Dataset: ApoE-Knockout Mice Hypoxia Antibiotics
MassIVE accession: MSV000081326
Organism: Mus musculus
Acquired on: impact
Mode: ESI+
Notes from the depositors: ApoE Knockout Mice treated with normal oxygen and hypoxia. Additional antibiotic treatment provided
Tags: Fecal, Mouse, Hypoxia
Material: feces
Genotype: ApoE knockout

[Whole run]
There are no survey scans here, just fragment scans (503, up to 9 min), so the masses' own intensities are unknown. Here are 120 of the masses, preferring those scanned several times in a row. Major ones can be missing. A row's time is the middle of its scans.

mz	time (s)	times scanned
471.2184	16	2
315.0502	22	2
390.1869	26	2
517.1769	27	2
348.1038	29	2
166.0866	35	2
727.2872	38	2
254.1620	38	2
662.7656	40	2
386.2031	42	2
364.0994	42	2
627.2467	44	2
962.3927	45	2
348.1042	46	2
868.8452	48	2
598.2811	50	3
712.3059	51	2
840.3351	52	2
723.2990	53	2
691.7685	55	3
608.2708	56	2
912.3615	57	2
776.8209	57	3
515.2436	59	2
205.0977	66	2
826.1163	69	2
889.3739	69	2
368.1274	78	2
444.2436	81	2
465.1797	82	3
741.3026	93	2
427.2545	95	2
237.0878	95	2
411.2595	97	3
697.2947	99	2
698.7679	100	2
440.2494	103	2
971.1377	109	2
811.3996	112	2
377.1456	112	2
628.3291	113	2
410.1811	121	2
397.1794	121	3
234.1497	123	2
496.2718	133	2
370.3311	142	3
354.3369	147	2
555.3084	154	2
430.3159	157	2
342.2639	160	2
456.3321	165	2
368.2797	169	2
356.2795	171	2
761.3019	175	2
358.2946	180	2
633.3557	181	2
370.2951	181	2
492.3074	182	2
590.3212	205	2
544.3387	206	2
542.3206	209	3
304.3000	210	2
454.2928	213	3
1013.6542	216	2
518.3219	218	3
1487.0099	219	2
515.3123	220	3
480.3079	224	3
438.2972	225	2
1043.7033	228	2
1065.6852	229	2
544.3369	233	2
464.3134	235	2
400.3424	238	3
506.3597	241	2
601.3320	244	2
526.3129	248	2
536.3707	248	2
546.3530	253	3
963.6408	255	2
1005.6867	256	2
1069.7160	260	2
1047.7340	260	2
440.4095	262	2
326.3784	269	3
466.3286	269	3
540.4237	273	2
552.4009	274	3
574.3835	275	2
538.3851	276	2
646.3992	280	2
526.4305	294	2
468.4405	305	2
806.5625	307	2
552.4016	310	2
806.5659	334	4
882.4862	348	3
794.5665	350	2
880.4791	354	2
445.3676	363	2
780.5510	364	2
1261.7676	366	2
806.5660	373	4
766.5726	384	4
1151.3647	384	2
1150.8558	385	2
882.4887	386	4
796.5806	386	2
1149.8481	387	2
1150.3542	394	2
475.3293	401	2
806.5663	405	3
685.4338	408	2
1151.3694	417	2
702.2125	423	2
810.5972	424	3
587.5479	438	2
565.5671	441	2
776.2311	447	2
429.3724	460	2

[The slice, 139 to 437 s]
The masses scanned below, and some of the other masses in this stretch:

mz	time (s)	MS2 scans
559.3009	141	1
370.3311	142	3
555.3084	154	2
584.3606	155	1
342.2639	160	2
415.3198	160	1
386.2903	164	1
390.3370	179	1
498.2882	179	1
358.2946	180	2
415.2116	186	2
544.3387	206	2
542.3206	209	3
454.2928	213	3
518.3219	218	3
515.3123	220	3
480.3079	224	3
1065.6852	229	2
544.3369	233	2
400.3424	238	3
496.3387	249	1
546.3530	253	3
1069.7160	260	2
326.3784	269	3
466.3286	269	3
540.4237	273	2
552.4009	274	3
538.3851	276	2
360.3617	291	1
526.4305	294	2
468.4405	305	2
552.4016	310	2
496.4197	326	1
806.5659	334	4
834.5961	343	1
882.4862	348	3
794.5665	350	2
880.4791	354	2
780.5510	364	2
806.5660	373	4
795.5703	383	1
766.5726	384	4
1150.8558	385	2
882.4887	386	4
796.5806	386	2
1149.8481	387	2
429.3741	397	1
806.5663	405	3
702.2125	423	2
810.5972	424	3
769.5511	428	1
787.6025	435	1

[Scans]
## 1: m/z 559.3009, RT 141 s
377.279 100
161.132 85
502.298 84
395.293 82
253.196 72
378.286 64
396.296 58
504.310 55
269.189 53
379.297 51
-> C25H48N2NaO8S+; most likely C25H48N2O8S as [M+Na]+. No structure assigned. Likely class: Fatty Acyls. This ion alone may not settle the call.
Fragment ions: 161.132 C12H17+; 378.286 C19H40NO6+; 395.293 C19H43N2O4S+; 396.296 C19H42NO7+

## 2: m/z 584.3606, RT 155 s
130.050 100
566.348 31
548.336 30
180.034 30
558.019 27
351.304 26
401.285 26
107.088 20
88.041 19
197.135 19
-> Best ion formula, uncertain: C31H54NO7S+.
Fragment ions: 130.050 C5H8NO3+; 197.135 C12H21S+; 351.304 C26H39+; 566.348 C31H52NO6S+ (loss of H2O)

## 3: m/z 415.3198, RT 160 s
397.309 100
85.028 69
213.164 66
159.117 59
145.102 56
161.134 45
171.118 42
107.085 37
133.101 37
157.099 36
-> Likely trihydroxycholestanoic acid, CC(CCCC(C)C1CCC2C3C(O)CC4CC(O)CCC4(C)C3CC(O)C12C)C(=O)O or a close isomer (C27H46O5, [M+H-2H2O]+).
Fragment ions: 85.028 C4H5O2+; 107.085 C8H11+; 133.101 C10H13+; 145.102 C11H13+; 159.117 C12H15+; 213.164 C16H21+; 397.309 C27H41O2+ (loss of H2O)
Structure candidates for C27H46O5 [M+H-2H2O]+, most likely first: trihydroxycholestanoic acid, CC(CCCC(C)C1CCC2C3C(O)CC4CC(O)CCC4(C)C3CC(O)C12C)C(=O)O (0.20); CC(CCCC(C)C1CC(O)C2C3C(O)CC4CC(O)CCC4(C)C3CCC12C)C(=O)O (0.06); CCC1C(O)C2C(CC(O)C3(C)C(C(C)CC(C)C(=O)O)CCC23)C2(C)CCC(O)CC12 (0.04); none of these (0.70)

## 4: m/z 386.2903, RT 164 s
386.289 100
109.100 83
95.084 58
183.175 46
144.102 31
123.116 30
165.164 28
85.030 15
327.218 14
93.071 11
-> C21H40NO5+; most likely C21H39NO5 as [M+H]+. No structure assigned.
Fragment ions: 109.100 C8H13+; 123.116 C9H15+; 144.102 C7H14NO2+; 165.164 C12H21+; 183.175 C12H23O+; 327.218 C18H31O5+ (loss of C3H9N); 386.289 C21H40NO5+ precursor

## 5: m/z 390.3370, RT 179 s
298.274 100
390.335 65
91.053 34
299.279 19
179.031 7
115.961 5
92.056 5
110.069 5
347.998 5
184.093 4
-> Best ion formula, uncertain: C25H44NO2+.
Fragment ions: 298.274 C18H36NO2+ (loss of C7H8); 390.335 C25H44NO2+ precursor
Structure candidates, most likely first: benzyl-dimethyl-(2-oxo-2-tetradecoxyethyl)azanium, CCCCCCCCCCCCCCOC(=O)C[N+](C)(C)Cc1ccccc1 as [M]+ (0.16); benzyl-bis(2-hydroxyethyl)-tetradec-13-enylazanium, C=CCCCCCCCCCCCC[N+](CCO)(CCO)Cc1ccccc1 as [M]+ (0.12); CCCCCCCCCCCCC1CCC(OCc2ccccc2)C(CO)N1 as [M+H]+ (0.03); none of these (0.69)

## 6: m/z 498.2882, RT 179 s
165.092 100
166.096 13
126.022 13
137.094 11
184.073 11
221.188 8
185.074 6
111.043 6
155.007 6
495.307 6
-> Best ion formula, uncertain: C26H44NO6S+. This scan alone may not settle the call.

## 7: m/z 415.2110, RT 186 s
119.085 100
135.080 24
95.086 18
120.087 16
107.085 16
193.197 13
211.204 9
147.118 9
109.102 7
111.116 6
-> Best ion formula, uncertain: C24H31O6+.
Fragment ions: 95.086 C7H11+; 107.085 C8H11+; 109.102 C8H13+; 111.116 C8H15+; 119.085 C9H11+; 135.080 C9H11O+

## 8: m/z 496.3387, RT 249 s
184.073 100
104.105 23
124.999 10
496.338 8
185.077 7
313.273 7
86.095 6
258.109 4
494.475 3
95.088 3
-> Composition C24H51NO7P+; not identified further. This scan alone may not settle the call.
Fragment ions: 124.999 C2H6O4P+; 184.073 C5H15NO4P+; 258.109 C8H21NO6P+; 313.273 C19H37O3+; 496.338 C24H51NO7P+ precursor

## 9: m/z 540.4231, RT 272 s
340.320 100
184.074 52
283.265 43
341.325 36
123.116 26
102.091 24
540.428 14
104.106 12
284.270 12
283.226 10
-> No confident match or formula.

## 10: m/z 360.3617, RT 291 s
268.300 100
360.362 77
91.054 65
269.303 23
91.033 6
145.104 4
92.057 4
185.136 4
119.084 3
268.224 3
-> Composition C25H46N+; not identified further. This scan alone may not settle the call.
Fragment ions: 91.054 C7H7+; 268.300 C18H38N+ (loss of C7H8); 360.362 C25H46N+ precursor

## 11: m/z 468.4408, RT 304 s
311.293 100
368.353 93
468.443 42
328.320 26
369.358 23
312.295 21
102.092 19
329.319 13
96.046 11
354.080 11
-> Composition C29H58NO3+; not identified further. This scan alone may not settle the call.

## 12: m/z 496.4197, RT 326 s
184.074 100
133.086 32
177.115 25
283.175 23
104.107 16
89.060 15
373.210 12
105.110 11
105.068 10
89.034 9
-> Small ions: 133.086 C6H13O3+, 104.107 C5H14NO+, 89.060 C4H9O2+.

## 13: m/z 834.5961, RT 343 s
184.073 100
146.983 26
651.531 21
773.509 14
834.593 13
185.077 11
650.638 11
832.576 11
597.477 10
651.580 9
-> Probably PC 40:6, C48H84NO8P, as [M+H]+.
Fragment ions: 184.073 C5H15NO4P+; 834.593 C48H85NO8P+ precursor

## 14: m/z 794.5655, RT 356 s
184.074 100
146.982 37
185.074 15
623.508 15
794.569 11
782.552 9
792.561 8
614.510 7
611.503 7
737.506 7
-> C45H81NO8P+; most likely C45H80NO8P as [M+H]+. No structure assigned.
Fragment ions: 184.074 C5H15NO4P+; 623.508 C44H65NO+•; 794.569 C45H81NO8P+ precursor

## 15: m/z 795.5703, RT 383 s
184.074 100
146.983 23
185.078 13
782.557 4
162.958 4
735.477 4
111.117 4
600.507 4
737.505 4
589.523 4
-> Best ion formula, uncertain: C45H81NO8P+. The selected precursor is its M+1 isotope peak.

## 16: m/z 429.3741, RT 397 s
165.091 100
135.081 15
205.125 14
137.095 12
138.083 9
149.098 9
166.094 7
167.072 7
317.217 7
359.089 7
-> Composition C29H49O2+; not identified further. This scan alone may not settle the call.
Fragment ions: 135.081 C9H11O+; 137.095 C9H13O+; 165.091 C10H13O2+

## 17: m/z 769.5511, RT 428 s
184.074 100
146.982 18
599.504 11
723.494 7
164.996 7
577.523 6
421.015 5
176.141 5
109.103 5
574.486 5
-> Best ion formula, uncertain: C43H79NO8P+.

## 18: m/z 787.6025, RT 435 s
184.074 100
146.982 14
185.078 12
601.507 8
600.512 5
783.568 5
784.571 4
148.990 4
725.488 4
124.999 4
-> Composition C44H85NO8P+; not identified further. The selected precursor is its M+1 isotope peak.

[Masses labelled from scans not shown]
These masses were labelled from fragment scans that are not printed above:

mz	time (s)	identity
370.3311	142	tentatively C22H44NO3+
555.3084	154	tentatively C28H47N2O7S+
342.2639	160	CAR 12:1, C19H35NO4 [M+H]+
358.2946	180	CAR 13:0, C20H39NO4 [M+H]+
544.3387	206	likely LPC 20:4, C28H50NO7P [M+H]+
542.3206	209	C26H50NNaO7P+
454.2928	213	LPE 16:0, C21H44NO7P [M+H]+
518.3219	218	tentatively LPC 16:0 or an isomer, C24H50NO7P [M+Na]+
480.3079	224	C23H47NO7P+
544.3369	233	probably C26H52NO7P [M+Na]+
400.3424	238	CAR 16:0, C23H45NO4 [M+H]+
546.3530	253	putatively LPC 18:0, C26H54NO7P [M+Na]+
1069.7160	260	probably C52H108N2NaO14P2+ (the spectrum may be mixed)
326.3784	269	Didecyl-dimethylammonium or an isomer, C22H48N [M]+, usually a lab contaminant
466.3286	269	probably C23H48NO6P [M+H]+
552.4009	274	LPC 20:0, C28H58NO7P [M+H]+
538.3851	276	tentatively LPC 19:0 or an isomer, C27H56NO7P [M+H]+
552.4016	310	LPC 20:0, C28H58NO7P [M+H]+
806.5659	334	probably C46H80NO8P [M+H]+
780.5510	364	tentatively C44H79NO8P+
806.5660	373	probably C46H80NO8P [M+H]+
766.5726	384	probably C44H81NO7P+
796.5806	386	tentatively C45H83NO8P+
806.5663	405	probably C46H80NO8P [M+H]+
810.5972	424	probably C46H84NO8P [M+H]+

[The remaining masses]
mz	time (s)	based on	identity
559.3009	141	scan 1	probably C25H48N2O8S [M+Na]+
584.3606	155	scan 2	tentatively C31H54NO7S+
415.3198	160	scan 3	likely trihydroxycholestanoic acid or an isomer, C27H46O5 [M+H-2H2O]+
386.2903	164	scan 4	probably C21H39NO5 [M+H]+
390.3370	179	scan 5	tentatively C25H44NO2+
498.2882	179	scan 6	tentatively C26H44NO6S+
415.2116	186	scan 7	tentatively C24H31O6+
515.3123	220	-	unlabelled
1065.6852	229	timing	probably [2M+Na]+ of the molecule that gives 544.3369 (C26H52NO7P)
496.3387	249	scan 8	probably C24H51NO7P+
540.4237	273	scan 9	unlabelled
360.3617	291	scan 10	probably C25H46N+
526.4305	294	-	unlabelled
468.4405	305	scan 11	probably C29H58NO3+
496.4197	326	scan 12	unlabelled
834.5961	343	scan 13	likely PC 40:6, C48H84NO8P [M+H]+
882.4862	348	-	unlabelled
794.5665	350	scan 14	probably C45H80NO8P [M+H]+
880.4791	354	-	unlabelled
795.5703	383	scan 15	perhaps an isotope peak of C45H81NO8P+
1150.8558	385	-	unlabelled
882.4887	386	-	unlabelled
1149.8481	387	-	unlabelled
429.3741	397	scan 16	probably C29H49O2+
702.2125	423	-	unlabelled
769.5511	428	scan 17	perhaps an isotope peak of C43H79NO8P+
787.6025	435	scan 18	perhaps an isotope peak of C44H85NO8P+

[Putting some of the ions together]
- At 233 s, 2 masses probably come from one molecule, C26H52NO7P: 544.3369 [M+Na]+ and 1065.6852 [2M+Na]+.